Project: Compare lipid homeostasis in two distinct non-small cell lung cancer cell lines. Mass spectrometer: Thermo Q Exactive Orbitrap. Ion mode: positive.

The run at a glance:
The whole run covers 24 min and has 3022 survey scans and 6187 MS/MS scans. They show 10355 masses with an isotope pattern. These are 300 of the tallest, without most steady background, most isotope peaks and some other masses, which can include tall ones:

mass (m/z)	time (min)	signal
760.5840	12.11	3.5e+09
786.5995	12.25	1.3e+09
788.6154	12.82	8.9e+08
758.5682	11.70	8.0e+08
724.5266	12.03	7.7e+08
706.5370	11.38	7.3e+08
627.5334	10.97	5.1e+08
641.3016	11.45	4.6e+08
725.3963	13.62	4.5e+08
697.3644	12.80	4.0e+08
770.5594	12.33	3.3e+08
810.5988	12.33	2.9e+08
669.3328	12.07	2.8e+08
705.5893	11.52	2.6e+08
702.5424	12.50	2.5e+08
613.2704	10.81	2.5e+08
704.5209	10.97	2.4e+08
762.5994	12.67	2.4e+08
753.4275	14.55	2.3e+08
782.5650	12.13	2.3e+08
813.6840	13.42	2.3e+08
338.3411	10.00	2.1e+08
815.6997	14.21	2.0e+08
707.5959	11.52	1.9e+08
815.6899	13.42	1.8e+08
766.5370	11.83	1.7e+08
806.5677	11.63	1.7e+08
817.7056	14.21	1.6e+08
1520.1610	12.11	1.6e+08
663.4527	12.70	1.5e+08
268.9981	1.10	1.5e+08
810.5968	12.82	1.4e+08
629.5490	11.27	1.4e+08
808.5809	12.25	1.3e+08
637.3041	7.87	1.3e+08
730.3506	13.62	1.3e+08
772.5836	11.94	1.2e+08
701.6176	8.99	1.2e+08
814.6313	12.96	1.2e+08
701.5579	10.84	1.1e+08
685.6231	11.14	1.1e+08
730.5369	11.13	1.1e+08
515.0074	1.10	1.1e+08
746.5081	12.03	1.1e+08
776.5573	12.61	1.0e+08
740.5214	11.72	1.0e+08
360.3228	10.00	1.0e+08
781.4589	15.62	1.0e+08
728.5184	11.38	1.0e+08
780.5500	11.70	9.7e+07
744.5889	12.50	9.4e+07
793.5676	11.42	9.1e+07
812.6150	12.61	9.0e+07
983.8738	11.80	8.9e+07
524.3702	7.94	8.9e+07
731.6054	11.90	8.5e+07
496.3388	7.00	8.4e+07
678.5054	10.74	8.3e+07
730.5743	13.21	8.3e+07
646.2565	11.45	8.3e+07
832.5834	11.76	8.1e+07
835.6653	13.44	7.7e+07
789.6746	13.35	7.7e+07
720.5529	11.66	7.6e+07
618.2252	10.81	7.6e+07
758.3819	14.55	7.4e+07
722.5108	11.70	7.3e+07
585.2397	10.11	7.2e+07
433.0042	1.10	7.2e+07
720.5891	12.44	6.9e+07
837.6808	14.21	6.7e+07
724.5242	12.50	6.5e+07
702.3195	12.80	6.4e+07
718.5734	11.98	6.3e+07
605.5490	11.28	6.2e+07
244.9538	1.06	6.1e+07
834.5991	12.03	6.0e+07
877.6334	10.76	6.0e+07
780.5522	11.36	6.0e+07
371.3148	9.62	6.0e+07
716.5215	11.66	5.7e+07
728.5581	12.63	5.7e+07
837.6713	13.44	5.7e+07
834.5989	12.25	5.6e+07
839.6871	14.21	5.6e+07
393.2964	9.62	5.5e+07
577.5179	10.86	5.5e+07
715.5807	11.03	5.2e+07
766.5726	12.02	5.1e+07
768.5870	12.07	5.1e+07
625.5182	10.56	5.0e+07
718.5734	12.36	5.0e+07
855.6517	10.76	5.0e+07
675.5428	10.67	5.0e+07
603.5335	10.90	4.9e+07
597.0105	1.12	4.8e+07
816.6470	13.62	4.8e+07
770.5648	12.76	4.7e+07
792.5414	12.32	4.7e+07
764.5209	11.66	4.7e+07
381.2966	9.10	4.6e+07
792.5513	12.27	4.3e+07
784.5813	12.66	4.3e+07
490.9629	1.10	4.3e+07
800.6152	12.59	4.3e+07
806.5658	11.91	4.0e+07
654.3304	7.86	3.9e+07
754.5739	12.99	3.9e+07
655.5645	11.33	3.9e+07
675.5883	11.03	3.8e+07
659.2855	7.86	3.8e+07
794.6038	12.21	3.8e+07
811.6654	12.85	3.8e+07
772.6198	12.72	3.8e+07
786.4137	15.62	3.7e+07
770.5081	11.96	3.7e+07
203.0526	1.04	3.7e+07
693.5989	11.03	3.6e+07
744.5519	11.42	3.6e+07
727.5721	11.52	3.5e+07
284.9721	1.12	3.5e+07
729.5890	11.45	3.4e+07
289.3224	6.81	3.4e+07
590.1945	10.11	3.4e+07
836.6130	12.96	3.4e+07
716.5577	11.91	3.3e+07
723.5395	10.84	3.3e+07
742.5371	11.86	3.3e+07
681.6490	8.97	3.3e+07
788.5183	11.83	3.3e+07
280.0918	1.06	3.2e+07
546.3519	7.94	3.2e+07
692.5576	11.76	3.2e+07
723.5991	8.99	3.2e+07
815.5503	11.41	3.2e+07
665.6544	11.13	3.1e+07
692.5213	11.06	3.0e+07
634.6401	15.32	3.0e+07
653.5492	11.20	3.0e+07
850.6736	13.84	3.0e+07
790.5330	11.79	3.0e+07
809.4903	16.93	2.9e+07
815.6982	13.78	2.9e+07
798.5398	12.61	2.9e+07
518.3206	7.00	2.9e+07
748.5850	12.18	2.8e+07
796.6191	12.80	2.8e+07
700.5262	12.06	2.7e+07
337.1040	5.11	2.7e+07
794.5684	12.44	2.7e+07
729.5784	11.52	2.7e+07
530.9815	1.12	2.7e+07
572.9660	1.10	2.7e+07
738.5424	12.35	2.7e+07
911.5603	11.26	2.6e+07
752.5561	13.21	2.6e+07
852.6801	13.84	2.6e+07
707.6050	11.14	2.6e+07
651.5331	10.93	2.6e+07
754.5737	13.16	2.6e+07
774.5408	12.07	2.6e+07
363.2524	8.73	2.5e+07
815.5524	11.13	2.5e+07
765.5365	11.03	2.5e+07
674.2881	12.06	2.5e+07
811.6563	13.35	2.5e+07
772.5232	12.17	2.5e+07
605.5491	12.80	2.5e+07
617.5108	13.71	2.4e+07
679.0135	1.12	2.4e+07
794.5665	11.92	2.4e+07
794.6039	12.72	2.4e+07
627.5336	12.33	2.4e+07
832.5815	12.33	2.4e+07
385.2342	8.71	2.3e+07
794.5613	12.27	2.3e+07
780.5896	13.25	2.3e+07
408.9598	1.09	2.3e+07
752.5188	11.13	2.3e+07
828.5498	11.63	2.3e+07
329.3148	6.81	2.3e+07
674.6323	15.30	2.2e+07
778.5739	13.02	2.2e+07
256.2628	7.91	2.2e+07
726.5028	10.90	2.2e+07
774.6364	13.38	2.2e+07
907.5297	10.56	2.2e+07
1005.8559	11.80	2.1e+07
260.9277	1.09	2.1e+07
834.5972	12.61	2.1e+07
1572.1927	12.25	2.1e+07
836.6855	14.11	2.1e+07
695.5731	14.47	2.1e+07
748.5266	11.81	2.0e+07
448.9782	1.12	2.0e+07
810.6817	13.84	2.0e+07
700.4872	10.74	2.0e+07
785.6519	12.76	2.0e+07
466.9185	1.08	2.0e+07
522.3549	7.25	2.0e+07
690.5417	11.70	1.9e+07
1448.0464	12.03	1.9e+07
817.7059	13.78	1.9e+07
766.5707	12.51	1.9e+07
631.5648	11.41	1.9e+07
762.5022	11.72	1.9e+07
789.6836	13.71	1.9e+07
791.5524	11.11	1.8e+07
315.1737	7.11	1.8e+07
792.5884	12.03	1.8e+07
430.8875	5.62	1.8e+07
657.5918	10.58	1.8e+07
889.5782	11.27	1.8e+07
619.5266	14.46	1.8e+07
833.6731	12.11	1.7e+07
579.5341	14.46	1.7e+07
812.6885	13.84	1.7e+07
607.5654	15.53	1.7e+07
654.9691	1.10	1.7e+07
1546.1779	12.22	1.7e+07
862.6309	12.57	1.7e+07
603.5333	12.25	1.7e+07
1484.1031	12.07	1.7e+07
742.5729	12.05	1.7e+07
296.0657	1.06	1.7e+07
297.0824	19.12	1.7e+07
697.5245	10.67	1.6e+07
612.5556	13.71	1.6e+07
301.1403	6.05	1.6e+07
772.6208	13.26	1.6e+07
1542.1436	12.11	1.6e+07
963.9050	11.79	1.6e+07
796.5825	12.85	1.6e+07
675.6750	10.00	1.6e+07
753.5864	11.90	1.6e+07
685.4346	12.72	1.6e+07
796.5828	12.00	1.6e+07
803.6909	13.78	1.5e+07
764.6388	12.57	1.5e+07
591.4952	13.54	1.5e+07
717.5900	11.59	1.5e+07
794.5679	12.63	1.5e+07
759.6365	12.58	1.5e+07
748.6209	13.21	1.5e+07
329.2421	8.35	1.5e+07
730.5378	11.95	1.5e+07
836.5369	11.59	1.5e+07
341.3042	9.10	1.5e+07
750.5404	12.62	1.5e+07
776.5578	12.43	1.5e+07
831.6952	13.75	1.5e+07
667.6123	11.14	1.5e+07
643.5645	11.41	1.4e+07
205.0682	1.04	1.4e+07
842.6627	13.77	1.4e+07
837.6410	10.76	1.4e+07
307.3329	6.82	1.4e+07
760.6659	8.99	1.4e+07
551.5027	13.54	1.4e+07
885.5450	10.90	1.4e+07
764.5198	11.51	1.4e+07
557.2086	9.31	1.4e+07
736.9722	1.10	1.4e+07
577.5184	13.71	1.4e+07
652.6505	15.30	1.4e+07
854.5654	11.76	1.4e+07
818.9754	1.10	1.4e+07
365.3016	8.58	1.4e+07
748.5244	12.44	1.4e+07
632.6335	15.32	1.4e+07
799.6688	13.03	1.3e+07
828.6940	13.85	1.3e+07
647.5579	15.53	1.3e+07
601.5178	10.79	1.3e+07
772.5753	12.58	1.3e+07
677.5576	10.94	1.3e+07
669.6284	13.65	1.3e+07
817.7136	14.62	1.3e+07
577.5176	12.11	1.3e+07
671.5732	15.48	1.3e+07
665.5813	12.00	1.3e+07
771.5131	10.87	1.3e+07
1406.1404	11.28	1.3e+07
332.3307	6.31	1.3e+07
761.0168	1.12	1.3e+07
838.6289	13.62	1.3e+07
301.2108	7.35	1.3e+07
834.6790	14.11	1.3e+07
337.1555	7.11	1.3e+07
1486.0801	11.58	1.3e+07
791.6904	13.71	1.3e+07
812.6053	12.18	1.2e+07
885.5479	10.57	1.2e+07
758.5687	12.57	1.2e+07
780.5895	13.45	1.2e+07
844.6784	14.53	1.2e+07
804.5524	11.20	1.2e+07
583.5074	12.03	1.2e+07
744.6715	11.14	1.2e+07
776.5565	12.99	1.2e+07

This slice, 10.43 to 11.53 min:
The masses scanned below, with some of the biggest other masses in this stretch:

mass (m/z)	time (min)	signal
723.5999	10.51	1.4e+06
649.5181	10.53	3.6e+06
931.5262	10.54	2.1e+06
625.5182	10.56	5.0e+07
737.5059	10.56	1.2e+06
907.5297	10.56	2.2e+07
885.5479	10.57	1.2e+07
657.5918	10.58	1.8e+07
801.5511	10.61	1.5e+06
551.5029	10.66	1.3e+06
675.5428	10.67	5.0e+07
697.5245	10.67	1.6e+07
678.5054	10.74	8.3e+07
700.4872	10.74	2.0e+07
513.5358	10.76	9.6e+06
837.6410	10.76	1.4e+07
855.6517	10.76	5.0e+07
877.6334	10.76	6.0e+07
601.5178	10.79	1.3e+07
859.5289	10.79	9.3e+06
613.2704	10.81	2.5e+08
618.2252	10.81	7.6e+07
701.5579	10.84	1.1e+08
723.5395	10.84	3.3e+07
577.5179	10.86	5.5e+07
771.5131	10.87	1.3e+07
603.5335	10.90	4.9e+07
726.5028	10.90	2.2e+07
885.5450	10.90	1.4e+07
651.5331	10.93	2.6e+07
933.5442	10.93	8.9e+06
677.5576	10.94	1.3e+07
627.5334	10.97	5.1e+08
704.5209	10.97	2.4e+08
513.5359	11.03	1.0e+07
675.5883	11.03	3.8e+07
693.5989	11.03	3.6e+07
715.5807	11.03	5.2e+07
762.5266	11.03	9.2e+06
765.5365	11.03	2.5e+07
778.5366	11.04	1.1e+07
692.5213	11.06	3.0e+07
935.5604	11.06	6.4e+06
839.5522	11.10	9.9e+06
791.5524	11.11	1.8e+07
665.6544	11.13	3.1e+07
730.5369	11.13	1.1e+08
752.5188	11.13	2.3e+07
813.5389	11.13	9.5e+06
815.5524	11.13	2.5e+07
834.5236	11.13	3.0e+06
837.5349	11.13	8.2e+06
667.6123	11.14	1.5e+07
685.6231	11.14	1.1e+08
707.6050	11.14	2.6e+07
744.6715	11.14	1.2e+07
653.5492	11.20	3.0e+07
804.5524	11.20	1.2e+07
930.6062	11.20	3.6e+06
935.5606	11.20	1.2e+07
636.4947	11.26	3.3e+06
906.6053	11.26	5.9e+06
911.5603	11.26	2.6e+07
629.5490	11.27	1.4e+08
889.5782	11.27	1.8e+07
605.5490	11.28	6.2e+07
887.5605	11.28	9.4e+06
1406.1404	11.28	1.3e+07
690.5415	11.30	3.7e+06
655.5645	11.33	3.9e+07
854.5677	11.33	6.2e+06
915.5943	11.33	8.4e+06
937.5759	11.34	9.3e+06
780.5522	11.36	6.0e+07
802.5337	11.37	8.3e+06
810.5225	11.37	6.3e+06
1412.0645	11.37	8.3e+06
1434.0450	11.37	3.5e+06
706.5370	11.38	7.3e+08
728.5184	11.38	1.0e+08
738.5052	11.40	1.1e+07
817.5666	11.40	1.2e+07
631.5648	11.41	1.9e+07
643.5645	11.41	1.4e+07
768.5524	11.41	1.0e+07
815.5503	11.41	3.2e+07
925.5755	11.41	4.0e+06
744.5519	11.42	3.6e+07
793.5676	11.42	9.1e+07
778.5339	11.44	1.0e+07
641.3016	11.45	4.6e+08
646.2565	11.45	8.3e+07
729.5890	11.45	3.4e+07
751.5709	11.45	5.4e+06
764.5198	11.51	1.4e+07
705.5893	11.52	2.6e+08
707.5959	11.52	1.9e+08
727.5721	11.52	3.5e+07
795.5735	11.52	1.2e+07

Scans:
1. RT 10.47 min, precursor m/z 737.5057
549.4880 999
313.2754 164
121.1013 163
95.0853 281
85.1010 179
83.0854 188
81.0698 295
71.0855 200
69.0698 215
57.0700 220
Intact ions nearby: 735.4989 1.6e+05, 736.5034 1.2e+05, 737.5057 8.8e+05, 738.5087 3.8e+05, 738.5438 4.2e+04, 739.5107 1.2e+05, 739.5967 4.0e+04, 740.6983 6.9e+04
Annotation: Fragments with one fitting formula: 121.1013 C9H13+, 95.0853 C7H11+, 85.1010 C6H13+, 83.0854 C6H11+, 81.0698 C6H9+, 71.0855 C5H11+, 69.0698 C5H9+, 57.0700 C4H9+. Ranked ion formulas (unconfirmed): C37H74N2O10P+ 0.16. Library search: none.

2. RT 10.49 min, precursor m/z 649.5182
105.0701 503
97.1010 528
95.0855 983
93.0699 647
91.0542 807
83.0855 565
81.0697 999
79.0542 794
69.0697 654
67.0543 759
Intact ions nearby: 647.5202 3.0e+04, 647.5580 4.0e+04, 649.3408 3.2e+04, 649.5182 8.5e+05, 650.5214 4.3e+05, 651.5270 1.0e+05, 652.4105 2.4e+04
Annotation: Likely formula C43H70O5 ([M+H-H2O]+, ion C43H69O4+). Estimated probability 0.86.
Peak formulas, by exact mass:
  67.0543 = C5H7+
  69.0697 = C5H9+
  79.0542 = C6H7+
  81.0697 = C6H9+
  83.0855 = C6H11+
  91.0542 = C7H7+
  93.0699 = C7H9+
  95.0855 = C7H11+
  97.1010 = C7H13+
  105.0701 = C8H9+

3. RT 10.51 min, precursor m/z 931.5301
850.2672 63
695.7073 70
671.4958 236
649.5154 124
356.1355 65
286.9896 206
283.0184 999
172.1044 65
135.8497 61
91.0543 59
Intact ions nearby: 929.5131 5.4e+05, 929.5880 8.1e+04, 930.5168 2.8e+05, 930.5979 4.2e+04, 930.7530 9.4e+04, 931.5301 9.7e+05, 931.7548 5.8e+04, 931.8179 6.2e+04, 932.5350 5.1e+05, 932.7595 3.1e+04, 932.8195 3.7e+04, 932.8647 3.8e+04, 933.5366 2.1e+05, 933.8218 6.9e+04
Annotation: Likely formula C49H81O13P ([M+Na]+, ion C49H81NaO13P+). Estimated probability 0.92.
Peak formulas, by exact mass:
  91.0543 = C7H7+
  283.0184 = C6H13NaO9P+
  671.4958 = C36H73NaO7P+

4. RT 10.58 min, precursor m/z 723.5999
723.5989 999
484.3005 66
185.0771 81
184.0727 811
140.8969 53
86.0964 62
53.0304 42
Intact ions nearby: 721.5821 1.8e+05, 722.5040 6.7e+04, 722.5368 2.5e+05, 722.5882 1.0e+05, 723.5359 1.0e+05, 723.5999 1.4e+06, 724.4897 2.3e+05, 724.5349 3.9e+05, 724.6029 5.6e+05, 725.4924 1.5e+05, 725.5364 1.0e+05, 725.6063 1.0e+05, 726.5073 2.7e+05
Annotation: Fragments with one fitting formula: 86.0964 C5H12N+. No formula scored well. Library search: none.

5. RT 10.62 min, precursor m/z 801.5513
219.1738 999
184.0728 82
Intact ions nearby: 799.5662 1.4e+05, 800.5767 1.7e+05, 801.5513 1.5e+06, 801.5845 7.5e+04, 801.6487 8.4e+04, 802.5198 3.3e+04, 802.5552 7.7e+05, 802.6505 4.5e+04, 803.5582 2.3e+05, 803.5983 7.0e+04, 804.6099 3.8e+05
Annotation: [M+NH4]+ of C48H69N3O6, probably Irganox 3114, CC(C)(C)c1cc(Cn2c(=O)n(Cc3cc(C(C)(C)C)c(O)c(C(C)(C)C)c3)c(=O)n(Cc3cc(C(C)(C)C)c(O)c(C(C)(C)C)c3)c2=O)cc(C(C)(C)C)c1O. Estimated probability 0.71.
Candidates for C48H69N3O6 [M+NH4]+, with the chance of each:
  Irganox 3114, CC(C)(C)c1cc(Cn2c(=O)n(Cc3cc(C(C)(C)C)c(O)c(C(C)(C)C)c3)c(=O)n(Cc3cc(C(C)(C)C)c(O)c(C(C)(C)C)c3)c2=O)cc(C(C)(C)C)c1O, p=0.71
  other, p=0.29
Peak formulas, by exact mass:
  219.1738 = C15H23O+ from *Cc1cc(C(C)(C)C)c(O)c(C(C)(C)C)c1

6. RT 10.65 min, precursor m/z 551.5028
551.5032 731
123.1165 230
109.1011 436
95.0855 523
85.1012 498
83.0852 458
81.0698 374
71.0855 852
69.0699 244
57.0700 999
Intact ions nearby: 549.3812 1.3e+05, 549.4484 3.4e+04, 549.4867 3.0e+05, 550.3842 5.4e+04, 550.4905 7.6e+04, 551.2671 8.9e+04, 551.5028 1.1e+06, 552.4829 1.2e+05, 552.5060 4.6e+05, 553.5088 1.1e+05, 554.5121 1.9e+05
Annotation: Ion formula probably C35H67O4+.
Peak formulas, by exact mass:
  57.0700 = C4H9+
  69.0699 = C5H9+
  71.0855 = C5H11+
  81.0698 = C6H9+
  83.0852 = C6H11+
  85.1012 = C6H13+
  95.0855 = C7H11+
  109.1011 = C8H13+
  123.1165 = C9H15+
  551.5032 = C35H67O4+ (precursor)

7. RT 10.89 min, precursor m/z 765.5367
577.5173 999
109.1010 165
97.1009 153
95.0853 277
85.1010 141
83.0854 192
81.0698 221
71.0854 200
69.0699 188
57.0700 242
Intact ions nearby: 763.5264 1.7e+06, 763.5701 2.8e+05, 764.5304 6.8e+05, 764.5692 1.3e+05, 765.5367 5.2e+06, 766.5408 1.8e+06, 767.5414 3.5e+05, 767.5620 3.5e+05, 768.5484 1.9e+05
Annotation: Fragments with one fitting formula: 109.1010 C8H13+, 97.1009 C7H13+, 95.0853 C7H11+, 85.1010 C6H13+, 83.0854 C6H11+, 81.0698 C6H9+, 71.0854 C5H11+, 69.0699 C5H9+, 57.0700 C4H9+. No formula scored well. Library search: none.

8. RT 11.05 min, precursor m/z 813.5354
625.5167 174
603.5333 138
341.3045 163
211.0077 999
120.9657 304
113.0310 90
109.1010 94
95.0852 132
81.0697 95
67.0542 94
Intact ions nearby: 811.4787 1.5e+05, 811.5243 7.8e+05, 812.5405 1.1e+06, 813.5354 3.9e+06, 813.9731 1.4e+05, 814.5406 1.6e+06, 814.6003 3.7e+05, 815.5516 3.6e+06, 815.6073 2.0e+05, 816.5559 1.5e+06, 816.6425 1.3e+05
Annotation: Fragments with one fitting formula: 109.1010 C8H13+, 95.0852 C7H11+, 81.0697 C6H9+, 67.0542 C5H7+. No formula scored well. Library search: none.

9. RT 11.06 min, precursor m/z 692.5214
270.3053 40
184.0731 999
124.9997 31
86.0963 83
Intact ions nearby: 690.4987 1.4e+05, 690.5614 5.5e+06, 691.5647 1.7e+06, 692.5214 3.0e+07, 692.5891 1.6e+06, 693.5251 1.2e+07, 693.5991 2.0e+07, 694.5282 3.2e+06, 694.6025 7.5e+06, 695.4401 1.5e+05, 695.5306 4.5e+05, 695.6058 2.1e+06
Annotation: [M+H]+ of PC 29:0, C37H74NO8P (rule-based lipid annotation).
Peak formulas, by exact mass:
  86.0963 = C5H12N+
  184.0731 = C5H15NO4P+

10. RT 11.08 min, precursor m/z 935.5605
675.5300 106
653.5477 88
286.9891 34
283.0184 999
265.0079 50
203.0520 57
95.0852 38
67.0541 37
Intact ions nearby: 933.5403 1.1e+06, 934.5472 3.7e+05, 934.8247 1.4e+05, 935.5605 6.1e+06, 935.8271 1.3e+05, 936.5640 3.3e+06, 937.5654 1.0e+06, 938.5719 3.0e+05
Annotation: Lipid PI 40:5 (C49H85O13P, [M+Na]+); chains and positions are not fixed. Estimated probability 0.94.
Peak formulas, by exact mass:
  203.0520 = C6H12NaO6+
  265.0079 = C6H11NaO8P+
  283.0184 = C6H13NaO9P+

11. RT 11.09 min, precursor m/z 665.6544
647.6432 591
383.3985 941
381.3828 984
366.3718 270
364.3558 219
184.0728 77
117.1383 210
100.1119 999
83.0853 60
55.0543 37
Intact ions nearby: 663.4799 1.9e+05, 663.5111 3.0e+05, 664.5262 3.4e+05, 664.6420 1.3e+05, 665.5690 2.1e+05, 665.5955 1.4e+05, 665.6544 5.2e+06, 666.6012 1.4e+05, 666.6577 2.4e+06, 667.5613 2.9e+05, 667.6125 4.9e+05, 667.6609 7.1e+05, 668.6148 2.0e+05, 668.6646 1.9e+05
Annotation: Likely formula C42H84N2O3 ([M+H]+, ion C42H85N2O3+). Estimated probability 0.99.
Candidates for C42H84N2O3 [M+H]+, with the chance of each:
  CCCCCCCCCCCCCCCCCC(=O)NCCCCCCNC(=O)CCCCCCCCCCC(O)CCCCCC (in silico), p=0.18
  CCCCCCCCCCCCCCCCCC(=O)NCCCCCCNC(=O)CC(O)CCCCCCCCCCCCCCC (in silico), p=0.03
  other, p=0.79
Peak formulas, by exact mass:
  83.0853 = C6H11+
  100.1119 = C6H14N+
  117.1383 = C6H17N2+
  364.3558 = C24H46NO+
  366.3718 = C24H48NO+
  381.3828 = C24H49N2O+
  383.3985 = C24H51N2O+
  647.6432 = C42H83N2O2+ loss of H2O

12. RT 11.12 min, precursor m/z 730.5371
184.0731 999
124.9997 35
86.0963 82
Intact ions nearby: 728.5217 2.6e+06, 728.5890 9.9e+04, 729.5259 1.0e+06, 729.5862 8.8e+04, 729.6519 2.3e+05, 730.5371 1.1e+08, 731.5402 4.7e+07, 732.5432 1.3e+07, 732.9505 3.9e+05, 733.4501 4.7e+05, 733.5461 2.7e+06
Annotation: Ion formula C40H77NO8P+; adduct and structure open. Estimated probability 1.00.
Peak formulas, by exact mass:
  86.0963 = C5H12N+
  184.0731 = C5H15NO4P+

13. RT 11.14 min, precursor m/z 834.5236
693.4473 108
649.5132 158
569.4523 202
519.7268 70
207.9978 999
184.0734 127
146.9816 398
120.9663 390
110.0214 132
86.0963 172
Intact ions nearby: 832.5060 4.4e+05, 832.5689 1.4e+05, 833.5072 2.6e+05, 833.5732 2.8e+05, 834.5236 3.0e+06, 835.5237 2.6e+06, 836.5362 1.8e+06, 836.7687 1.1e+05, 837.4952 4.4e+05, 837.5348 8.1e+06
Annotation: Likely formula C44H78NO10P ([M+Na]+, ion C44H78NNaO10P+). Estimated probability 0.76.
Peak formulas, by exact mass:
  86.0963 = C5H12N+
  110.0214 = C3H5NNaO2+
  146.9816 = C2H5NaO4P+
  207.9978 = C3H8NNaO6P+

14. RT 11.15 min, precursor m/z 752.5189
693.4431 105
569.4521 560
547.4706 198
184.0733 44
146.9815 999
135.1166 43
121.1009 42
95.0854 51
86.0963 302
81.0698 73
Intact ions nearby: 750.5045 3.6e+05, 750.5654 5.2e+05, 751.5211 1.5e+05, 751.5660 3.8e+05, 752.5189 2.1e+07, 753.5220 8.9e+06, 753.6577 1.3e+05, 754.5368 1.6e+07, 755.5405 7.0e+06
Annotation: Ion formula C40H76NNaO8P+; adduct and structure open. Estimated probability 0.93.
Peak formulas, by exact mass:
  81.0698 = C6H9+
  86.0963 = C5H12N+
  95.0854 = C7H11+
  121.1009 = C9H13+
  135.1166 = C10H15+
  146.9815 = C2H5NaO4P+
  693.4431 = C37H67NaO8P+ loss of C3H9N

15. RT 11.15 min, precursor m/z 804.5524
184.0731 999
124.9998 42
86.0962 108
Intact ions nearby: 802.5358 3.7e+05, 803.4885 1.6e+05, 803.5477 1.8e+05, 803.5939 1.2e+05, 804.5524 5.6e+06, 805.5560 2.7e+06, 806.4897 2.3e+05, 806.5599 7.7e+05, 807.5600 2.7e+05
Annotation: Likely formula C46H78NO8P ([M+H]+, ion C46H79NO8P+). Estimated probability 0.99.
Peak formulas, by exact mass:
  86.0962 = C5H12N+
  124.9998 = C2H6O4P+
  184.0731 = C5H15NO4P+

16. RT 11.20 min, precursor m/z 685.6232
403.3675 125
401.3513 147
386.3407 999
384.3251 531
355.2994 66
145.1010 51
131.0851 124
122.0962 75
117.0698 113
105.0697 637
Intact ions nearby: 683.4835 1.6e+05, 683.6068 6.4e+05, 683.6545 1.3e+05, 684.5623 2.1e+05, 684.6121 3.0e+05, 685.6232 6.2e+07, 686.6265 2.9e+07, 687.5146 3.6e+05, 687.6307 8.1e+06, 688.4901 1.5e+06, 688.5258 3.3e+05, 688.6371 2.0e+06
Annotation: Ion formula probably C44H81N2O3+. Estimated probability 0.67.
Candidates for C44H80N2O3 [M+H]+, with the chance of each:
  CCCCCCCCCCCCCCCCCC(=O)NCc1cccc(CNC(=O)CCCCCCCCCCC(O)CCCCCC)c1, p=0.15
  CCCCCCCCCCCCCCCCCC(=O)NCc1ccc(CNC(=O)CCCCCCCCCCC(O)CCCCCC)cc1 (in silico), p=0.04
  other, p=0.81
Peak formulas, by exact mass:
  105.0697 = C8H9+
  117.0698 = C9H9+
  122.0962 = C8H12N+
  131.0851 = C10H11+
  145.1010 = C11H13+
  355.2994 = C25H39O+
  384.3251 = C26H42NO+
  386.3407 = C26H44NO+
  401.3513 = C26H45N2O+
  403.3675 = C26H47N2O+

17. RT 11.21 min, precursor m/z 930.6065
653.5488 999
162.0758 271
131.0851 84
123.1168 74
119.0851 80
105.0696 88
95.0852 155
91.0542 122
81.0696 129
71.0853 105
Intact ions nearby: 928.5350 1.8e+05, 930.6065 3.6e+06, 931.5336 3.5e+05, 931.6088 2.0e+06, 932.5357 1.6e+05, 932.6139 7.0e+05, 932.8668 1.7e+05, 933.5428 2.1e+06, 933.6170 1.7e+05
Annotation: Ion formula C49H89NO13P+; adduct and structure open. Estimated probability 0.93. Likely class: Glycerophospholipids. Another ion of the same compound would help confirm this.
Peak formulas, by exact mass:
  71.0853 = C5H11+
  81.0696 = C6H9+
  91.0542 = C7H7+
  95.0852 = C7H11+
  105.0696 = C8H9+
  119.0851 = C9H11+
  123.1168 = C9H15+
  131.0851 = C10H11+
  162.0758 = C6H12NO4+

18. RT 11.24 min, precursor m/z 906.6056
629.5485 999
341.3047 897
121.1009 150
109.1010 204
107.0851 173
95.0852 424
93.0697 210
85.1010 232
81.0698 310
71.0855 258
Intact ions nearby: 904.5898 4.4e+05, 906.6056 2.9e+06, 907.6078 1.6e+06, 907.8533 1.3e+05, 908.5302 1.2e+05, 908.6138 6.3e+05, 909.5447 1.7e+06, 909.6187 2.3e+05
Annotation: [M+NH4]+ of PI 38:3, C47H85O13P (rule-based lipid annotation).
Peak formulas, by exact mass:
  71.0855 = C5H11+
  81.0698 = C6H9+
  85.1010 = C6H13+
  93.0697 = C7H9+
  95.0852 = C7H11+
  107.0851 = C8H11+
  109.1010 = C8H13+
  121.1009 = C9H13+
  341.3047 = C21H41O3+
  629.5485 = C41H73O4+

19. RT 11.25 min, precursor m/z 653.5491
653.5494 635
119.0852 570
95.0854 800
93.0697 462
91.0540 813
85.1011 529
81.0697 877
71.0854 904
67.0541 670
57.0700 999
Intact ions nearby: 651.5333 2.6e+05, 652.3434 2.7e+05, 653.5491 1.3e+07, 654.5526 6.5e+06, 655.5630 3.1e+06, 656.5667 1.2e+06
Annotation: Ion formula C43H73O4+; adduct and structure open. Estimated probability 0.91.
Peak formulas, by exact mass:
  57.0700 = C4H9+
  67.0541 = C5H7+
  71.0854 = C5H11+
  81.0697 = C6H9+
  85.1011 = C6H13+
  91.0540 = C7H7+
  93.0697 = C7H9+
  95.0854 = C7H11+
  119.0852 = C9H11+
  653.5494 = C43H73O4+ (precursor)

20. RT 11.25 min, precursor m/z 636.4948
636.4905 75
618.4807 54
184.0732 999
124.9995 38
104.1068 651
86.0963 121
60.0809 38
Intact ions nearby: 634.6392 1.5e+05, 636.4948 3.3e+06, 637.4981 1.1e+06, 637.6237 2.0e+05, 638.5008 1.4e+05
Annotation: Tentatively the lipid LPC 26:0 (C34H70NO7P, [M+H]+). Estimated probability 0.58.
Peak formulas, by exact mass:
  86.0963 = C5H12N+
  104.1068 = C5H14NO+
  184.0732 = C5H15NO4P+
  636.4905 = C34H71NO7P+ (precursor)

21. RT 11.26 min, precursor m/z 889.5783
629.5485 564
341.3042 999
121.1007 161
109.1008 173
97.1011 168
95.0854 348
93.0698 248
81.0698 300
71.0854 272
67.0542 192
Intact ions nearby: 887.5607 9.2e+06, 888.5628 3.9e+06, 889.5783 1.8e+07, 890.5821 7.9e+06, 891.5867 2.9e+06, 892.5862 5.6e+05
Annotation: Appears at about the same time as scan 18, and the two masses fit one molecule, C47H85O13P, as [M+NH4]+ there and [M+H]+ here. Tentatively the lipid PI 38:3 (C47H85O13P, [M+H]+). Estimated probability 0.50.
Peak formulas, by exact mass:
  67.0542 = C5H7+
  71.0854 = C5H11+
  81.0698 = C6H9+
  93.0698 = C7H9+
  95.0854 = C7H11+
  97.1011 = C7H13+
  109.1008 = C8H13+
  121.1007 = C9H13+
  341.3042 = C21H41O3+
  629.5485 = C41H73O4+

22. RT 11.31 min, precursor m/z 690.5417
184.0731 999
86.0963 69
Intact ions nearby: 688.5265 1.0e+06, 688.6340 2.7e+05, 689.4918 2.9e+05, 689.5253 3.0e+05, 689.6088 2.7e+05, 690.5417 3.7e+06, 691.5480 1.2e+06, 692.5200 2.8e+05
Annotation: Lipid: PC O-30:1 (C38H76NO7P, [M+H]+). Only the total of carbons and double bonds is known.
Peak formulas, by exact mass:
  86.0963 = C5H12N+
  184.0731 = C5H15NO4P+

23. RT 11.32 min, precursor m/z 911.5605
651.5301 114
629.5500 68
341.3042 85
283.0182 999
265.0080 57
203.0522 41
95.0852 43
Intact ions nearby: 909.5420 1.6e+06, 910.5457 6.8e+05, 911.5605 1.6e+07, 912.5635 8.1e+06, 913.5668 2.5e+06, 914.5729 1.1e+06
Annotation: Elutes with scan 18, and the two masses fit one molecule, C47H85O13P, as [M+NH4]+ there and [M+Na]+ here. Lipid PI 38:3 (C47H85O13P, [M+Na]+); chains and positions are not fixed. Estimated probability 0.94.
Peak formulas, by exact mass:
  95.0852 = C7H11+
  203.0522 = C6H12NaO6+
  265.0080 = C6H11NaO8P+
  283.0182 = C6H13NaO9P+
  341.3042 = C21H41O3+
  629.5500 = C41H73O4+

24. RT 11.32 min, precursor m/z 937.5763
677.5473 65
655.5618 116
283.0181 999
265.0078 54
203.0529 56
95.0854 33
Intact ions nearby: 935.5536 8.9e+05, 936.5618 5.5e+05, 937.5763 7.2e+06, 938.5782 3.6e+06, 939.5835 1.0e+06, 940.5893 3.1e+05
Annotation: Likely formula C49H87O13P ([M+Na]+, ion C49H87NaO13P+). Estimated probability 0.92. Likely class: Glycerophospholipids.
Peak formulas, by exact mass:
  203.0529 = C6H12NaO6+
  265.0078 = C6H11NaO8P+
  283.0181 = C6H13NaO9P+
  655.5618 = C41H76NaO4+

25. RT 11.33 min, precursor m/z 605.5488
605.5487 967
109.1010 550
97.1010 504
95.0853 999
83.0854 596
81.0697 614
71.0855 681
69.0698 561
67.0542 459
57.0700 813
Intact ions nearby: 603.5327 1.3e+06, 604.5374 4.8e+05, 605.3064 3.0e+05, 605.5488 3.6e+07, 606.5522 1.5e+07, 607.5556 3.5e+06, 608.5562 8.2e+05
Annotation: Ion formula C39H73O4+; adduct and structure open. Estimated probability 1.00.
Peak formulas, by exact mass:
  57.0700 = C4H9+
  67.0542 = C5H7+
  69.0698 = C5H9+
  71.0855 = C5H11+
  81.0697 = C6H9+
  83.0854 = C6H11+
  95.0853 = C7H11+
  97.1010 = C7H13+
  109.1010 = C8H13+
  605.5487 = C39H73O4+ (precursor)

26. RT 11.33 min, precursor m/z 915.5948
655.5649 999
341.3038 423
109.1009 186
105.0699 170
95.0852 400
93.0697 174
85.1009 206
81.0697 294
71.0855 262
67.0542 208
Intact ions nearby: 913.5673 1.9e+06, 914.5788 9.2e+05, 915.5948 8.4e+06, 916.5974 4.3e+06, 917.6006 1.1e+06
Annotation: Elutes with scan 24, and together they fit one molecule, C49H87O13P, as [M+Na]+ there and [M+H]+ here. Probably PI 40:4, C49H87O13P, as [M+H]+. Another ion of the same compound would help confirm this. Estimated probability 0.88.
Peak formulas, by exact mass:
  67.0542 = C5H7+
  71.0855 = C5H11+
  81.0697 = C6H9+
  85.1009 = C6H13+
  93.0697 = C7H9+
  95.0852 = C7H11+
  105.0699 = C8H9+
  109.1009 = C8H13+
  341.3038 = C21H41O3+
  655.5649 = C43H75O4+

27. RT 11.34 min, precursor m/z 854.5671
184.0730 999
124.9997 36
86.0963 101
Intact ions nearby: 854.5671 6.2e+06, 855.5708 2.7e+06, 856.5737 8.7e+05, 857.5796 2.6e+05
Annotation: Lipid PC 42:10 (C50H80NO8P, [M+H]+); chains and positions are not fixed. Estimated probability 0.99.
Peak formulas, by exact mass:
  86.0963 = C5H12N+
  184.0730 = C5H15NO4P+

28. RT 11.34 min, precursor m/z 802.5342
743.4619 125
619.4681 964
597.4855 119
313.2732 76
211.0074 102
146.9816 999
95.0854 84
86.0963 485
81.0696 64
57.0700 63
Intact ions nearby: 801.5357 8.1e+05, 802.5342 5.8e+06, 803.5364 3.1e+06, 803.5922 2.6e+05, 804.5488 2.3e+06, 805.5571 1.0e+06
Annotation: Likely formula C44H78NO8P ([M+Na]+, ion C44H78NNaO8P+). Estimated probability 0.93.
Peak formulas, by exact mass:
  57.0700 = C4H9+
  81.0696 = C6H9+
  86.0963 = C5H12N+
  95.0854 = C7H11+
  146.9816 = C2H5NaO4P+
  313.2732 = C19H37O3+
  743.4619 = C41H69NaO8P+ loss of C3H9N

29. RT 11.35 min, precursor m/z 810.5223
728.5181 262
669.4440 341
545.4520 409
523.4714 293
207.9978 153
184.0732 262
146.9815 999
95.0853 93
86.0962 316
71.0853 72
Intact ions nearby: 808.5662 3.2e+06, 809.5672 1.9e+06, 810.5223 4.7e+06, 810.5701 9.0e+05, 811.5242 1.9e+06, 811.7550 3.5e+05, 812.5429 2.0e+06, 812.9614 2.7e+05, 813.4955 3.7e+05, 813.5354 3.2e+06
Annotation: Probably PS 36:2, C42H78NO10P, as [M+Na]+. Another ion of the same compound would help confirm this. Estimated probability 0.77.
Peak formulas, by exact mass:
  71.0853 = C5H11+
  86.0962 = C5H12N+
  95.0853 = C7H11+
  146.9815 = C2H5NaO4P+
  207.9978 = C3H8NNaO6P+
  523.4714 = C33H63O4+
  545.4520 = C33H62NaO4+
  669.4440 = C35H67NaO8P+ loss of C7H11NO2

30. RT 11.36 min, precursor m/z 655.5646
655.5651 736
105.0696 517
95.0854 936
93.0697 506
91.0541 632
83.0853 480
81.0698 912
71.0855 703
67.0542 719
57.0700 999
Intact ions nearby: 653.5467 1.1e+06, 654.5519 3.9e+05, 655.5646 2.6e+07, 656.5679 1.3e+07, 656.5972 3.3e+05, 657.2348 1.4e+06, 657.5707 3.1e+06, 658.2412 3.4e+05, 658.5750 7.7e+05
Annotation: Ion formula C43H75O4+; adduct and structure open. Estimated probability 0.92.
Peak formulas, by exact mass:
  57.0700 = C4H9+
  67.0542 = C5H7+
  71.0855 = C5H11+
  81.0698 = C6H9+
  83.0853 = C6H11+
  91.0541 = C7H7+
  93.0697 = C7H9+
  95.0854 = C7H11+
  105.0696 = C8H9+
  655.5651 = C43H75O4+ (precursor)

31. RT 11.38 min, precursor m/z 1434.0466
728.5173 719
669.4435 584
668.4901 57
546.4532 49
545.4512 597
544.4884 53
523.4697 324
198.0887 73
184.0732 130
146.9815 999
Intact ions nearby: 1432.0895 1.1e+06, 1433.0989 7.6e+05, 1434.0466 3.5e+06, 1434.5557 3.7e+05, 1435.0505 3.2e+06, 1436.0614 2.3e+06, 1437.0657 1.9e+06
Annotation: Ion formula C76H152N2NaO16P2+; adduct and structure open. Another ion of the same compound would help confirm this. Much of the strong signal is not assigned to this ion.

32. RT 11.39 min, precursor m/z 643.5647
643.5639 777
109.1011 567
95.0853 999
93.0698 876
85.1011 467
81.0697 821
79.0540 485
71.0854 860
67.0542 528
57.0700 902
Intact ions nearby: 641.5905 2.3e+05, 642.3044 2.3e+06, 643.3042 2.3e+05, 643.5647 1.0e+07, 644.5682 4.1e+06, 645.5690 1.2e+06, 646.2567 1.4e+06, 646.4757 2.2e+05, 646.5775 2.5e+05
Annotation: C42H75O4+ fits the precursor's mass; [M+H]+ of C42H74O4. Structure not assigned.
Peak formulas, by exact mass:
  57.0700 = C4H9+
  67.0542 = C5H7+
  71.0854 = C5H11+
  79.0540 = C6H7+
  81.0697 = C6H9+
  85.1011 = C6H13+
  93.0698 = C7H9+
  95.0853 = C7H11+
  109.1011 = C8H13+
  643.5639 = C42H75O4+ (precursor)

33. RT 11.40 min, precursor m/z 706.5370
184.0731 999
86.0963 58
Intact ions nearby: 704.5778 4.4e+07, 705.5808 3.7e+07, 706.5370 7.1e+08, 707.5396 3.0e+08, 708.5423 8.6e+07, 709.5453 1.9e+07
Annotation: Lipid PC 30:0 (C38H76NO8P, [M+H]+); chains and positions are not fixed. Estimated probability 0.93.
Peak formulas, by exact mass:
  86.0963 = C5H12N+
  184.0731 = C5H15NO4P+

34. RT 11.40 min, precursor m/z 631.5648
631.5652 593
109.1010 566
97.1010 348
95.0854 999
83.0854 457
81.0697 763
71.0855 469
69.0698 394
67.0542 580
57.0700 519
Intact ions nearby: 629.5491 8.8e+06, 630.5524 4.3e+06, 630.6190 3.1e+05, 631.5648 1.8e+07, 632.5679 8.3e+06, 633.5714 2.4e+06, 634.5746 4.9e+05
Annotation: Ion formula probably C41H75O4+.
Peak formulas, by exact mass:
  57.0700 = C4H9+
  67.0542 = C5H7+
  69.0698 = C5H9+
  71.0855 = C5H11+
  81.0697 = C6H9+
  83.0854 = C6H11+
  95.0854 = C7H11+
  97.1010 = C7H13+
  109.1010 = C8H13+
  631.5652 = C41H75O4+ (precursor)

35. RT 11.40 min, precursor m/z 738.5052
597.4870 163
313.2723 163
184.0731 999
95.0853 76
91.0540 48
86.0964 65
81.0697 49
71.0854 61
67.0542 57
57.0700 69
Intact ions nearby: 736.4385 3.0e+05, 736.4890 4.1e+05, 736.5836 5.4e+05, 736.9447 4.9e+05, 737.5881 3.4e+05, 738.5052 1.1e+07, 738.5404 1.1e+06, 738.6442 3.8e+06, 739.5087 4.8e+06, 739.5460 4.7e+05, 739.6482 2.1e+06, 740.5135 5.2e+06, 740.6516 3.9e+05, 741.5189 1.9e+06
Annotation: Ion formula C41H73NO8P+; adduct and structure open. Estimated probability 1.00.
Peak formulas, by exact mass:
  57.0700 = C4H9+
  67.0542 = C5H7+
  71.0854 = C5H11+
  81.0697 = C6H9+
  86.0964 = C5H12N+
  91.0540 = C7H7+
  95.0853 = C7H11+
  184.0731 = C5H15NO4P+
  313.2723 = C19H37O3+
  597.4870 = C39H65O4+ loss of C2H8NO4P

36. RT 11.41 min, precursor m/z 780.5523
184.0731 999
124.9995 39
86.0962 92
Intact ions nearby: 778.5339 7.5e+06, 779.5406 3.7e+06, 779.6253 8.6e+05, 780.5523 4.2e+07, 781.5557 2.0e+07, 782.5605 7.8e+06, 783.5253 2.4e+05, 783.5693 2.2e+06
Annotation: Comes out with scan 28, and together they fit one molecule, C44H78NO8P, as [M+Na]+ there and [M+H]+ here. So this ion is probably C44H79NO8P+.
Peak formulas, by exact mass:
  86.0962 = C5H12N+
  184.0731 = C5H15NO4P+

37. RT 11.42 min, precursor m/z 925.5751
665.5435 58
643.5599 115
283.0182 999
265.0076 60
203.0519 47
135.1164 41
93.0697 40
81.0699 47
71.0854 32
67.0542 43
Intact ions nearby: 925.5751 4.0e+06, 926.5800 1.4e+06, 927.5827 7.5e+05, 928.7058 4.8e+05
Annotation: Likely formula C48H87O13P ([M+Na]+, ion C48H87NaO13P+). Estimated probability 0.83.
Peak formulas, by exact mass:
  67.0542 = C5H7+
  81.0699 = C6H9+
  135.1164 = C10H15+
  203.0519 = C6H12NaO6+
  265.0076 = C6H11NaO8P+
  283.0182 = C6H13NaO9P+
  643.5599 = C40H76NaO4+

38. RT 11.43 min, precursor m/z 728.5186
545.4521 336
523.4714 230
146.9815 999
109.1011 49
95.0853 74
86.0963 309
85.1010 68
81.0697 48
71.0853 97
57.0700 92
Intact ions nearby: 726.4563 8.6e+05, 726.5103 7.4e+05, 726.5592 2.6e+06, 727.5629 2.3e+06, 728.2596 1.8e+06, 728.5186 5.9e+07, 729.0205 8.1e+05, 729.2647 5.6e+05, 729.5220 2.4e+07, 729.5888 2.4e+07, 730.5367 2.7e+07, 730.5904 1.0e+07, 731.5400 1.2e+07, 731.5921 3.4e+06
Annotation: Comes out with scan 33, and together they fit one molecule, C38H76NO8P, as [M+H]+ there and [M+Na]+ here. That would make the ion C38H76NNaO8P+.
Peak formulas, by exact mass:
  57.0700 = C4H9+
  71.0853 = C5H11+
  81.0697 = C6H9+
  85.1010 = C6H13+
  86.0963 = C5H12N+
  95.0853 = C7H11+
  109.1011 = C8H13+
  146.9815 = C2H5NaO4P+
  523.4714 = C33H63O4+
  545.4521 = C33H62NaO4+ loss of C5H14NO4P

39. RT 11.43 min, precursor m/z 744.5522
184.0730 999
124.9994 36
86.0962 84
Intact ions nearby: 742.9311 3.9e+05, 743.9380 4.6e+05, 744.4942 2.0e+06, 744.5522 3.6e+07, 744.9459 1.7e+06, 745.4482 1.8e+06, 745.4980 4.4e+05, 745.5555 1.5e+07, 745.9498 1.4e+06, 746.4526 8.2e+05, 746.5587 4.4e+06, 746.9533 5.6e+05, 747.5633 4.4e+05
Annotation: Ion formula C41H79NO8P+; adduct and structure open. Estimated probability 1.00.
Peak formulas, by exact mass:
  86.0962 = C5H12N+
  184.0730 = C5H15NO4P+

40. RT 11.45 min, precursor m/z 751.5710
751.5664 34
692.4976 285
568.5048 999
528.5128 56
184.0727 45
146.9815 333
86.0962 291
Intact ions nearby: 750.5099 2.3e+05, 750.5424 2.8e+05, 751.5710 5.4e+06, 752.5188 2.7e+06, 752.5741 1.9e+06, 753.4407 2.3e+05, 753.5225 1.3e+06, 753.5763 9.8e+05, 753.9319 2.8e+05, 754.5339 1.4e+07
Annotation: Likely formula C41H81N2O6P ([M+Na]+, ion C41H81N2NaO6P+). Estimated probability 0.97. Likely class: Sphingolipids.
Peak formulas, by exact mass:
  86.0962 = C5H12N+
  146.9815 = C2H5NaO4P+
  528.5128 = C36H66NO+
  568.5048 = C36H67NNaO2+ loss of C5H14NO4P
  692.4976 = C38H72NNaO6P+ loss of C3H9N
  751.5664 = C41H81N2NaO6P+ (precursor)

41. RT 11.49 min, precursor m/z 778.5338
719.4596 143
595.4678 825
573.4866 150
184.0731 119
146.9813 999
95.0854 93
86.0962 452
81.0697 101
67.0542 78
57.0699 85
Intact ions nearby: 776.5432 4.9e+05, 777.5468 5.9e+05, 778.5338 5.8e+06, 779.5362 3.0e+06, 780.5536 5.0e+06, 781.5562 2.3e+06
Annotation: Likely formula C42H78NO8P ([M+Na]+, ion C42H78NNaO8P+). Estimated probability 0.91.
Peak formulas, by exact mass:
  57.0699 = C4H9+
  67.0542 = C5H7+
  81.0697 = C6H9+
  86.0962 = C5H12N+
  95.0854 = C7H11+
  146.9813 = C2H5NaO4P+
  573.4866 = C37H65O4+
  719.4596 = C39H69NaO8P+ loss of C3H9N

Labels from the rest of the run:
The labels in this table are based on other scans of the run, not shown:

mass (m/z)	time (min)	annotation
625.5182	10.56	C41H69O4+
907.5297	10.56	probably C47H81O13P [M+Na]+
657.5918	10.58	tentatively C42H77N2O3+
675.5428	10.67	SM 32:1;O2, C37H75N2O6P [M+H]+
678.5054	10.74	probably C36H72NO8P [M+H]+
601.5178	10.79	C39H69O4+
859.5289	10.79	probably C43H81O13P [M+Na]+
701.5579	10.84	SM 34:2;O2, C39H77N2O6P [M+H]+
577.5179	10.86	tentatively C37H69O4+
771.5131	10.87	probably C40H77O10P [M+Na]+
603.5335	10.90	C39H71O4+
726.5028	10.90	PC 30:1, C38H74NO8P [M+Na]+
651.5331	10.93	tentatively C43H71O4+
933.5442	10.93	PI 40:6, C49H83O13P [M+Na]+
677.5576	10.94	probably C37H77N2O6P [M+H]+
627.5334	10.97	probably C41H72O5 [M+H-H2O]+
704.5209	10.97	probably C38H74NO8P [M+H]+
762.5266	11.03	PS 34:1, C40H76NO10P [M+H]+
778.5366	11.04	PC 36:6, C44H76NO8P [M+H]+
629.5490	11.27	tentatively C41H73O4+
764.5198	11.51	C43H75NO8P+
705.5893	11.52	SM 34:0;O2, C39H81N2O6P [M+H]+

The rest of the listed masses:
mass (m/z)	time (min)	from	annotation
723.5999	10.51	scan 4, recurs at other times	unknown (perhaps background, or a peak's tail)
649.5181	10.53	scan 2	probably C43H70O5 [M+H-H2O]+
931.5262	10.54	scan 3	probably C49H81O13P [M+Na]+
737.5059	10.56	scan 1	unknown
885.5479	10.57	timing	probably [M+H]+ of the molecule that gives 907.5297 (C47H81O13P)
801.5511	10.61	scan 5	likely Irganox 3114, C48H69N3O6 [M+NH4]+, usually a lab contaminant
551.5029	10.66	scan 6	tentatively C35H67O4+
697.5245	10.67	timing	probably [M+Na]+ of the molecule that gives 675.5428 (SM 32:1;O2)
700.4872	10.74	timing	probably [M+Na]+ of the molecule that gives 678.5054 (C36H72NO8P)
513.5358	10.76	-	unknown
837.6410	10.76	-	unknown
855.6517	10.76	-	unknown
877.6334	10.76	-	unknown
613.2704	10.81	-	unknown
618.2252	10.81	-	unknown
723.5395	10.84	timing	probably [M+Na]+ of the molecule that gives 701.5579 (SM 34:2;O2)
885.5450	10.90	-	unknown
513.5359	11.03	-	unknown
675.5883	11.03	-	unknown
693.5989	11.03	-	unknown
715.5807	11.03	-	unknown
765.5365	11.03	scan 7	unknown
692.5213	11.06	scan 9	PC 29:0, C37H74NO8P [M+H]+
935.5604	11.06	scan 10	PI 40:5, C49H85O13P [M+Na]+
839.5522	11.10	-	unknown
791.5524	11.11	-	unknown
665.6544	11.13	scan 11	probably C42H84N2O3 [M+H]+
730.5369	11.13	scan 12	C40H77NO8P+
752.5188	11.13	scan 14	C40H76NNaO8P+
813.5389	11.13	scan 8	unknown
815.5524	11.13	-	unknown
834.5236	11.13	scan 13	probably C44H78NO10P [M+Na]+
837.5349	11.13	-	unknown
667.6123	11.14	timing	probably [M+H-H2O]+ of the molecule that gives 685.6231 (tentatively C44H80N2O3)
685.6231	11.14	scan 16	tentatively C44H81N2O3+, which with 707.6050 and 667.6123 fits [M+H]+ of C44H80N2O3
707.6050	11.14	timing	probably [M+Na]+ of the molecule that gives 685.6231 (tentatively C44H80N2O3)
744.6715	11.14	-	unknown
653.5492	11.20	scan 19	C43H73O4+
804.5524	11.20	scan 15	probably C46H78NO8P [M+H]+
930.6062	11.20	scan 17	probably C49H89NO13P+
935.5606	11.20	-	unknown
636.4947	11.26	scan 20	tentatively LPC 26:0, C34H70NO7P [M+H]+
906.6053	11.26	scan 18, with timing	probably [M+NH4]+ of the molecule that gives 911.5603 (PI 38:3)
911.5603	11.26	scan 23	PI 38:3, C47H85O13P [M+Na]+
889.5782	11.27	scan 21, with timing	probably [M+H]+ of the molecule that gives 911.5603 (PI 38:3)
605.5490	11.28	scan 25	C39H73O4+
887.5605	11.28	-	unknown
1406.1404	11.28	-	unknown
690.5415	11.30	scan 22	PC O-30:1, C38H76NO7P [M+H]+
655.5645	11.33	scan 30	C43H75O4+
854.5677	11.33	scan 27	PC 42:10, C50H80NO8P [M+H]+
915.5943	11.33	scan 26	likely PI 40:4, C49H87O13P [M+H]+
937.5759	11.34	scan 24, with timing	probably [M+Na]+ of the molecule that gives 915.5943 (likely PI 40:4)
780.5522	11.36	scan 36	probably C44H78NO8P [M+H]+
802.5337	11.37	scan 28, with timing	probably [M+Na]+ of the molecule that gives 780.5522 (C44H78NO8P)
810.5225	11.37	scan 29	likely PS 36:2, C42H78NO10P [M+Na]+
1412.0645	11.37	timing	probably [2M+H]+ of the molecule that gives 706.5370 (PC 30:0)
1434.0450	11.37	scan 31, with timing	probably [2M+Na]+ of the molecule that gives 706.5370 (PC 30:0)
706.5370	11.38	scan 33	PC 30:0, C38H76NO8P [M+H]+
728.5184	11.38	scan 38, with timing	probably [M+Na]+ of the molecule that gives 706.5370 (PC 30:0)
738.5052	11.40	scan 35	C41H73NO8P+
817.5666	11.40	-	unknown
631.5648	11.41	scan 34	tentatively C41H75O4+
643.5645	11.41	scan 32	probably C42H74O4 [M+H]+
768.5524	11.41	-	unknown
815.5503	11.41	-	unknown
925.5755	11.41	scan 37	probably C48H87O13P [M+Na]+
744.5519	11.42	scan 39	C41H79NO8P+
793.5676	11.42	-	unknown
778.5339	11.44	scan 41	probably C42H78NO8P [M+Na]+
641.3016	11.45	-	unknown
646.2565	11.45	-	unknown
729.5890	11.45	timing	probably [M+H]+ of the molecule that gives 751.5709 (C41H81N2O6P)
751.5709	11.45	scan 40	probably C41H81N2O6P [M+Na]+
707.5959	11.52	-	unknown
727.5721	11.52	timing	probably [M+Na]+ of the molecule that gives 705.5893 (SM 34:0;O2)
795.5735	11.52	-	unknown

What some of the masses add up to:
- At 10.56 min, 2 masses probably come from one molecule, C47H81O13P: 907.5297 [M+Na]+ and 885.5479 [M+H]+.
- At 10.67 min, 2 masses probably come from one molecule, SM 32:1;O2 (C37H75N2O6P): 675.5428 [M+H]+ and 697.5245 [M+Na]+.
- At 10.74 min, 2 masses probably come from one molecule, C36H72NO8P: 678.5054 [M+H]+ and 700.4872 [M+Na]+.
- At 10.84 min, 2 masses probably come from one molecule, SM 34:2;O2 (C39H77N2O6P): 701.5579 [M+H]+ and 723.5395 [M+Na]+.
- At 11.14 min, 3 masses probably come from one molecule, C44H80N2O3: 685.6231 [M+H]+, 707.6050 [M+Na]+ and 667.6123 [M+H-H2O]+.
- At 11.26 min, 3 masses probably come from one molecule, PI 38:3 (C47H85O13P): 911.5603 [M+Na]+, 889.5782 [M+H]+ and 906.6053 [M+NH4]+.
- At 11.33 min, 2 masses probably come from one molecule, likely PI 40:4 (C49H87O13P): 915.5943 [M+H]+ and 937.5759 [M+Na]+.
- At 11.36 min, 2 masses probably come from one molecule, C44H78NO8P: 780.5522 [M+H]+ and 802.5337 [M+Na]+.
- At 11.38 min, 4 masses probably come from one molecule, PC 30:0 (C38H76NO8P): 706.5370 [M+H]+, 728.5184 [M+Na]+, 1412.0645 [2M+H]+ and 1434.0450 [2M+Na]+.
- At 11.45 min, 2 masses probably come from one molecule, C41H81N2O6P: 751.5709 [M+Na]+ and 729.5890 [M+H]+.
- At 11.52 min, 2 masses probably come from one molecule, SM 34:0;O2 (C39H81N2O6P): 705.5893 [M+H]+ and 727.5721 [M+Na]+.